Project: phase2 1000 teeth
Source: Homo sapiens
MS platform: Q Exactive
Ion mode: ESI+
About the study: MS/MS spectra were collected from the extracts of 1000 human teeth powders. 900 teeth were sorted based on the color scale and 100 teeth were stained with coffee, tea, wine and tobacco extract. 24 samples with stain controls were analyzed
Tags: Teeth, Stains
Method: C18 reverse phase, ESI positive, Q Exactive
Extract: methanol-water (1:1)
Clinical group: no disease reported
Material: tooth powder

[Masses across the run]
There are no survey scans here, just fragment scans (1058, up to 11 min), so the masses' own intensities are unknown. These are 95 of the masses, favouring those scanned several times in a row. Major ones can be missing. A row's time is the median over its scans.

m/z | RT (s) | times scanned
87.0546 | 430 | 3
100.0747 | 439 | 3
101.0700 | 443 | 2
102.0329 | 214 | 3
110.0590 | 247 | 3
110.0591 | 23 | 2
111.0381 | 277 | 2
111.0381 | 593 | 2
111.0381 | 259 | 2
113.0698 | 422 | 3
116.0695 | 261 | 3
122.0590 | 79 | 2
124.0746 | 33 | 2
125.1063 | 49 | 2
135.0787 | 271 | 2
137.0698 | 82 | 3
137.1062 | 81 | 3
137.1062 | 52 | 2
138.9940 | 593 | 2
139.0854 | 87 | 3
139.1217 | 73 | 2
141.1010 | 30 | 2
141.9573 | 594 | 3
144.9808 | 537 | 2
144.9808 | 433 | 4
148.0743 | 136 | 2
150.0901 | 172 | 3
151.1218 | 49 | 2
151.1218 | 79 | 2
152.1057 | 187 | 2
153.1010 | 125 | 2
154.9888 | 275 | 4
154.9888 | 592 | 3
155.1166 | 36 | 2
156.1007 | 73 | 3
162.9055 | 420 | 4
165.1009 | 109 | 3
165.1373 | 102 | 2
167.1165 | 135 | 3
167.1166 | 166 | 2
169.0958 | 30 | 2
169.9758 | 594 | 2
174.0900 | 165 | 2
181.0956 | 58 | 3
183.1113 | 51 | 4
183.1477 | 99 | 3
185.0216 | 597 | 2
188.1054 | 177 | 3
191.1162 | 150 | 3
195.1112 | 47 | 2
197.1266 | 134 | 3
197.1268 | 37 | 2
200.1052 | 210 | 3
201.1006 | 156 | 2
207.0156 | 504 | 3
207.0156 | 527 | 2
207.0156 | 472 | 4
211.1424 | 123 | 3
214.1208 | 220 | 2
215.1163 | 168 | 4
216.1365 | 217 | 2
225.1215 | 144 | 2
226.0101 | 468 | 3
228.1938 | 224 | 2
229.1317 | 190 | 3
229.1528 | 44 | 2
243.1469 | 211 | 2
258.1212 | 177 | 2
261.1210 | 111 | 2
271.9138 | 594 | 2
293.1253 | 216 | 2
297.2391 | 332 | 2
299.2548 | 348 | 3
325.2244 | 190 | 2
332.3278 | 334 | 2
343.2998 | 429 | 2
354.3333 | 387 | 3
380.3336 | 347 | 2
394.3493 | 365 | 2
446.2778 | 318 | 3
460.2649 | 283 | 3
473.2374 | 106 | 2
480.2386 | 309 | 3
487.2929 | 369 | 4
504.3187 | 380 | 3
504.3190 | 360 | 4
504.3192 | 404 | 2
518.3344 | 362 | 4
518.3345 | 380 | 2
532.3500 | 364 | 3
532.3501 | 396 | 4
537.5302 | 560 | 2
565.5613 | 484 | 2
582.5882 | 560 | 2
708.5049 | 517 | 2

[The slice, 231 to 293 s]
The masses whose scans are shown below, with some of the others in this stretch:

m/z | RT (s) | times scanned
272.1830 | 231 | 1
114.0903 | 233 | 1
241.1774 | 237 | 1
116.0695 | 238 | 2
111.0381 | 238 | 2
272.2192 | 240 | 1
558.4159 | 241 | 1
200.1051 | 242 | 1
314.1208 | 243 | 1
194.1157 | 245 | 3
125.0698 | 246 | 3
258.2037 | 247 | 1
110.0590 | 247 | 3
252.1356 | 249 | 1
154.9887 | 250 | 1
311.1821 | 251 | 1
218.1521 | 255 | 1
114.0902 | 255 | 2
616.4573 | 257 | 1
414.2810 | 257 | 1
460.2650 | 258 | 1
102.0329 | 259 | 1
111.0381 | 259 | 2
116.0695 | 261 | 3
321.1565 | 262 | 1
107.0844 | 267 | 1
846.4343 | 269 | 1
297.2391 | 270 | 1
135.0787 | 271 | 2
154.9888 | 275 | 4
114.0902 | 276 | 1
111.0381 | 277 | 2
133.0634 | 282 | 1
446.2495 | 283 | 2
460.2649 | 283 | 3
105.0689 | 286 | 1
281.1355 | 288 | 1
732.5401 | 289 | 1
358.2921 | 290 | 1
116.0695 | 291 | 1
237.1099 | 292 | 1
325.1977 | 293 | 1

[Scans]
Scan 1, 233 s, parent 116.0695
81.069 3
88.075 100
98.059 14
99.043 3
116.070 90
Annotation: Ion formula C5H10NO2+; adduct and structure open. Confidence 1.00.
Peak formulas, by exact mass: 88.075 C4H10NO+ (CO lost) | 98.059 C5H8NO+ (H2O lost) | 116.070 C5H10NO2+ (precursor)

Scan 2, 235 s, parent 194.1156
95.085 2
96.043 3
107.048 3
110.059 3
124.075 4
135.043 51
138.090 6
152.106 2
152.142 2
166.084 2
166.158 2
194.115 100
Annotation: C11H16NO2+; most likely C11H15NO2 as [M+H]+. No structure assigned. Confidence 0.72.
Peak formulas, by exact mass: 96.043 C5H6NO+ (C6H10O lost) | 107.048 C7H7O+ (C4H9NO lost) | 110.059 C6H8NO+ (C5H8O lost) | 124.075 C7H10NO+ (C4H6O lost) | 135.043 C8H7O2+ (C3H9N lost) | 138.090 C8H12NO+ (C3H4O lost) | 194.115 C11H16NO2+ (precursor)

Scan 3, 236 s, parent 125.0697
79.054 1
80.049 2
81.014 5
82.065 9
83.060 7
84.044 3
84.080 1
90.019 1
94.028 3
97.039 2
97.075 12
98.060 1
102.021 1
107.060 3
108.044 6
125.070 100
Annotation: C6H9N2O+; most likely C6H8N2O as [M+H]+. No structure assigned. Confidence 0.90.
Structure candidates for C6H8N2O [M+H]+, most likely first: 5-ethyl-1H-pyrimidin-2-one, CCc1cnc(=O)[nH]c1, p=0.10 | 5-prop-2-enyl-1H-imidazol-4-ol, C=CCc1[nH]cnc1O, p=0.04 | not listed, p=0.86
Peak formulas, by exact mass: 80.049 C5H6N+ (CH3NO lost) | 82.065 C5H8N+ (HNCO lost) | 83.060 C4H7N2+ (C2H2O lost) | 84.044 C4H6NO+ (C2H3N lost) | 94.028 C5H4NO+ (CH5N lost) | 97.039 C4H5N2O+ (C2H4 lost) | 97.075 C5H9N2+ (CO lost) | 98.060 C5H8NO+ (HCN lost) | 107.060 C6H7N2+ (H2O lost) | 108.044 C6H6NO+ (NH3 lost) | 125.070 C6H9N2O+ (precursor)

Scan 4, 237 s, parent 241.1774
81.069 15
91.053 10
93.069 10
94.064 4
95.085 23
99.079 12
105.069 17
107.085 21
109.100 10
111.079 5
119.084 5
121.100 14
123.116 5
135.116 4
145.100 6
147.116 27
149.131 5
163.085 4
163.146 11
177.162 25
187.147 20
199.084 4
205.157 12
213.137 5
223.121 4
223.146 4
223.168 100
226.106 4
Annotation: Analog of FA 18:2;O; mass difference -56.0626, -C4H8. Ion C14H25O3+, neutral C14H24O3. The formula is firmer than the structure.
Peak formulas, by exact mass: 81.069 C6H9+ | 91.053 C7H7+ | 93.069 C7H9+ | 95.085 C7H11+ | 99.079 C6H11O+ | 105.069 C8H9+ | 107.085 C8H11+ | 109.100 C8H13+ | 111.079 C7H11O+ | 119.084 C9H11+ | 121.100 C9H13+ | 123.116 C9H15+ | 135.116 C10H15+ | 145.100 C11H13+ | 147.116 C11H15+ | 149.131 C11H17+ (C3H8O3 lost) | 163.146 C12H19+ (C2H6O3 lost) | 177.162 C13H21+ (CH2O2 + H2O lost) | 187.147 C14H19+ (3 H2O lost) | 205.157 C14H21O+ (2 H2O lost) | 223.168 C14H23O2+ (H2O lost)

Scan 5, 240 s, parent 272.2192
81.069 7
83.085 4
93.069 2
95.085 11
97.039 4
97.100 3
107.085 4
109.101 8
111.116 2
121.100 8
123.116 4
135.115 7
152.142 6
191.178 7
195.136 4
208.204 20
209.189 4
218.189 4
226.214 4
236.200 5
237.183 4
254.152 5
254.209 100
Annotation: C15H30NO3+; most likely C15H29NO3 as [M+H]+. No structure assigned. Confidence 0.98.
Structure candidates for C15H29NO3 [M+H]+, most likely first: 15-amino-15-oxopentadecanoic acid, NC(=O)CCCCCCCCCCCCCC(=O)O (in silico), p=0.16 | not listed, p=0.84
Peak formulas, by exact mass: 81.069 C6H9+ | 95.085 C7H11+ | 107.085 C8H11+ | 109.101 C8H13+ | 121.100 C9H13+ | 135.115 C10H15+ | 152.142 C10H18N+ | 191.178 C14H23+ | 208.204 C14H26N+ (CH2O2 + H2O lost) | 236.200 C15H26NO+ (2 H2O lost) | 237.183 C15H25O2+ (H2O + NH3 lost) | 254.209 C15H28NO2+ (H2O lost)

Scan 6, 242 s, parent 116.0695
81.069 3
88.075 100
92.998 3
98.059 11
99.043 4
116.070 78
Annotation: Ion formula C5H10NO2+; adduct and structure open. Confidence 1.00.
Peak formulas, by exact mass: 88.075 C4H10NO+ (CO lost) | 98.059 C5H8NO+ (H2O lost) | 116.070 C5H10NO2+ (precursor)

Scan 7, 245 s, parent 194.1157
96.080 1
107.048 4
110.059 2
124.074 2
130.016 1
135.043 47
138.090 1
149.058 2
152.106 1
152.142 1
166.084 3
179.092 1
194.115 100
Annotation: Ion formula C11H16NO2+; adduct and structure open. Confidence 0.99.
Peak formulas, by exact mass: 107.048 C7H7O+ (C4H9NO lost) | 110.059 C6H8NO+ (C5H8O lost) | 124.074 C7H10NO+ (C4H6O lost) | 135.043 C8H7O2+ (C3H9N lost) | 149.058 C9H9O2+ (C2H7N lost) | 166.084 C9H12NO2+ (C2H4 lost) | 194.115 C11H16NO2+ (precursor)

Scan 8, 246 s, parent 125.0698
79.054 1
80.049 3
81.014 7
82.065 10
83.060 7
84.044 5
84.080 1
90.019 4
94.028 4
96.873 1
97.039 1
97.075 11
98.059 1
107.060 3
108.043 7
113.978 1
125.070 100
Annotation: Ion formula C6H9N2O+; adduct and structure open. Confidence 1.00.
Peak formulas, by exact mass: 80.049 C5H6N+ (CH3NO lost) | 82.065 C5H8N+ (HNCO lost) | 83.060 C4H7N2+ (C2H2O lost) | 84.044 C4H6NO+ (C2H3N lost) | 94.028 C5H4NO+ (CH5N lost) | 97.039 C4H5N2O+ (C2H4 lost) | 97.075 C5H9N2+ (CO lost) | 98.059 C5H8NO+ (HCN lost) | 107.060 C6H7N2+ (H2O lost) | 108.043 C6H6NO+ (NH3 lost) | 125.070 C6H9N2O+ (precursor)

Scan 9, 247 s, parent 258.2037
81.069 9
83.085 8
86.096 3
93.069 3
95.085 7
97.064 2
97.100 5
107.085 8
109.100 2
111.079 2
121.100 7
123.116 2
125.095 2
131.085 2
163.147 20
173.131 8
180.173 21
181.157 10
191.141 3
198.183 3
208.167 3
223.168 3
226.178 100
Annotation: Ion formula C14H28NO3+; adduct and structure open. Confidence 1.00. Class: Fatty Acyls.
Peak formulas, by exact mass: 81.069 C6H9+ | 83.085 C6H11+ | 95.085 C7H11+ | 97.100 C7H13+ | 107.085 C8H11+ | 121.100 C9H13+ | 163.147 C12H19+ | 173.131 C13H17+ | 180.173 C12H22N+ (C2H6O3 lost) | 181.157 C12H21O+ (C2H7NO2 lost) | 226.178 C13H24NO2+ (CH4O lost)

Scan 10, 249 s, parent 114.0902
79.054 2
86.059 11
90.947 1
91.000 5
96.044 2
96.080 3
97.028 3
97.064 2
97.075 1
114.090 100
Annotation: C6H12NO+; most likely C6H11NO as [M+H]+. No structure assigned. Confidence 0.97.
Peak formulas, by exact mass: 79.054 C6H7+ (H2O + NH3 lost) | 86.059 C4H8NO+ (C2H4 lost) | 96.080 C6H10N+ (H2O lost) | 97.064 C6H9O+ (NH3 lost) | 114.090 C6H12NO+ (precursor)

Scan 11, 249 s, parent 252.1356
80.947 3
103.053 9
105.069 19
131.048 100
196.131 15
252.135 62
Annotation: Ion formula C17H18NO+; adduct and structure open. Confidence 1.00. Class: Cinnamic acids and derivatives.
Peak formulas, by exact mass: 103.053 C8H7+ | 105.069 C8H9+ | 131.048 C9H7O+ | 252.135 C17H18NO+ (precursor)

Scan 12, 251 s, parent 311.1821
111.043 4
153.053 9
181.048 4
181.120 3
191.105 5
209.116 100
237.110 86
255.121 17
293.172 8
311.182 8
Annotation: Best ion formula, uncertain: C17H27O5+. Confidence 0.83.
Peak formulas, by exact mass: 111.043 C6H7O2+ | 153.053 C8H9O3+ | 181.048 C9H9O4+ | 191.105 C12H15O2+ | 209.116 C12H17O3+ | 237.110 C13H17O4+ (C4H10O lost) | 255.121 C13H19O5+ (C4H8 lost) | 293.172 C17H25O4+ (H2O lost) | 311.182 C17H27O5+ (precursor)

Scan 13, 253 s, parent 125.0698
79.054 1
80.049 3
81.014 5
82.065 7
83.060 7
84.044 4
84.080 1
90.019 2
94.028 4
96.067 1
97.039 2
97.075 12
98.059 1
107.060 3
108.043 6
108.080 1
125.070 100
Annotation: Ion formula C6H9N2O+; adduct and structure open. Confidence 1.00.
Peak formulas, by exact mass: 80.049 C5H6N+ (CH3NO lost) | 82.065 C5H8N+ (HNCO lost) | 83.060 C4H7N2+ (C2H2O lost) | 84.044 C4H6NO+ (C2H3N lost) | 94.028 C5H4NO+ (CH5N lost) | 97.039 C4H5N2O+ (C2H4 lost) | 97.075 C5H9N2+ (CO lost) | 98.059 C5H8NO+ (HCN lost) | 107.060 C6H7N2+ (H2O lost) | 108.043 C6H6NO+ (NH3 lost) | 125.070 C6H9N2O+ (precursor)

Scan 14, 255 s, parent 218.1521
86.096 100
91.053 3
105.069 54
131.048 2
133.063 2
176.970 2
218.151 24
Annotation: Ion formula C14H20NO+; adduct and structure open. Confidence 0.99.
Peak formulas, by exact mass: 86.096 C5H12N+ | 105.069 C8H9+ | 218.151 C14H20NO+ (precursor)

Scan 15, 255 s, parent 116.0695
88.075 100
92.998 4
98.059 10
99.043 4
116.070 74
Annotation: Ion formula C5H10NO2+; adduct and structure open. Confidence 1.00.
Peak formulas, by exact mass: 88.075 C4H10NO+ (CO lost) | 98.059 C5H8NO+ (H2O lost) | 99.043 C5H7O2+ (NH3 lost) | 116.070 C5H10NO2+ (precursor)

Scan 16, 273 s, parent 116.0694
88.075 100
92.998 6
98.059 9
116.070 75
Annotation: Ion formula C5H10NO2+; adduct and structure open. Confidence 1.00.
Peak formulas, by exact mass: 88.075 C4H10NO+ (CO lost) | 98.059 C5H8NO+ (H2O lost) | 116.070 C5H10NO2+ (precursor)

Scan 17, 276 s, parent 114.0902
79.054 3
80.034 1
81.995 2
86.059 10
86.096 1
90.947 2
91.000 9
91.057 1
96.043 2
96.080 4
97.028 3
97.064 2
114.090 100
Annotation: C6H12NO+; most likely C6H11NO as [M+H]+. No structure assigned. Confidence 0.97.
Peak formulas, by exact mass: 79.054 C6H7+ (H2O + NH3 lost) | 86.059 C4H8NO+ (C2H4 lost) | 86.096 C5H12N+ (CO lost) | 96.080 C6H10N+ (H2O lost) | 97.064 C6H9O+ (NH3 lost) | 114.090 C6H12NO+ (precursor)

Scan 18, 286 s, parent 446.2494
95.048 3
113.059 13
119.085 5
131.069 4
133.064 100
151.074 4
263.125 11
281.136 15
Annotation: C25H36NO6+; most likely C25H32O6 as [M+NH4]+. No structure assigned. Confidence 0.91.
Structure candidates for C25H32O6 [M+NH4]+, most likely first: Cc1ccc(C2OC3COC(c4ccc(C(C)C)cc4)OC3C(C(O)CO)O2)cc1C, p=0.18 | Cc1ccc(C2OCC3OC(c4ccc(C(C)C)cc4)OC(C(O)CO)C3O2)cc1C, p=0.10 | Cc1ccc(C2OC(C(O)CO)C3OC(c4ccc(C)c(C)c4)OC(C)C3O2)cc1C, p=0.05 | not listed, p=0.67
Peak formulas, by exact mass: 113.059 C6H9O2+ | 119.085 C9H11+ | 131.069 C6H11O3+ | 133.064 C9H9O+ | 263.125 C15H19O4+ | 281.136 C15H21O5+

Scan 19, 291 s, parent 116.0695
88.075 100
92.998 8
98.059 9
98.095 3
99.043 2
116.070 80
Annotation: Ion formula C5H10NO2+; adduct and structure open. Confidence 1.00.
Peak formulas, by exact mass: 88.075 C4H10NO+ (CO lost) | 98.059 C5H8NO+ (H2O lost) | 116.070 C5H10NO2+ (precursor)

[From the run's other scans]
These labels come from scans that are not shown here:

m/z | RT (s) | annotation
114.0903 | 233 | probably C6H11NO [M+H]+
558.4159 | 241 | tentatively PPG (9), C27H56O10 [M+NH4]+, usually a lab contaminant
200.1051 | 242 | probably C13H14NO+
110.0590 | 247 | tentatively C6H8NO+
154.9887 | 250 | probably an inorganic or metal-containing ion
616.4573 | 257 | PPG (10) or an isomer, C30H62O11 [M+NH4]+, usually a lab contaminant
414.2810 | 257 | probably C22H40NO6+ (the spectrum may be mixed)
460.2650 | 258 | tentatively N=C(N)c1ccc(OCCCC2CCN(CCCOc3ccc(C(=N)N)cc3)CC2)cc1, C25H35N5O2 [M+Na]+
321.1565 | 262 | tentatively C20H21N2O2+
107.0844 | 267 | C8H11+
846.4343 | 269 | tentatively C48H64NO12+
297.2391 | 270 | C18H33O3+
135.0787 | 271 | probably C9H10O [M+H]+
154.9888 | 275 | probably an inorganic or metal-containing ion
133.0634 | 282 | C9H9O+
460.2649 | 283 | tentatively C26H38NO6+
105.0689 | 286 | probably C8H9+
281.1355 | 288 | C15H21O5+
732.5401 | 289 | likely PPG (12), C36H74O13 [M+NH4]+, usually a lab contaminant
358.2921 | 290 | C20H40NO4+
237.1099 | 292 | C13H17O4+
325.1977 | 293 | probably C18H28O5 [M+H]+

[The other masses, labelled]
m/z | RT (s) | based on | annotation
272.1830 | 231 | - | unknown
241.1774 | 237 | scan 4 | C14H25O3+
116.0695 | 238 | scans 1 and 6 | C5H10NO2+
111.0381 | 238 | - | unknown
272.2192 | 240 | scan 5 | probably C15H29NO3 [M+H]+
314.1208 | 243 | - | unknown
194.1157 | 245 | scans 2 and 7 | probably C11H15NO2 [M+H]+
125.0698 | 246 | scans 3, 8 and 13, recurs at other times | probably C6H8N2O [M+H]+ (perhaps background, or a peak's tail)
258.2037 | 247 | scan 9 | C14H28NO3+
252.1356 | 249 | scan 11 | C17H18NO+
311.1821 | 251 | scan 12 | tentatively C17H27O5+
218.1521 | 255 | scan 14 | C14H20NO+
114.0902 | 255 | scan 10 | probably C6H11NO [M+H]+
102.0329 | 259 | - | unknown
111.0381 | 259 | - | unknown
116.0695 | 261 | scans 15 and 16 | C5H10NO2+
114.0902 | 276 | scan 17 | probably C6H11NO [M+H]+
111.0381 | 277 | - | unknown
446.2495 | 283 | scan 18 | probably C25H32O6 [M+NH4]+
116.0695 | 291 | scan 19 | C5H10NO2+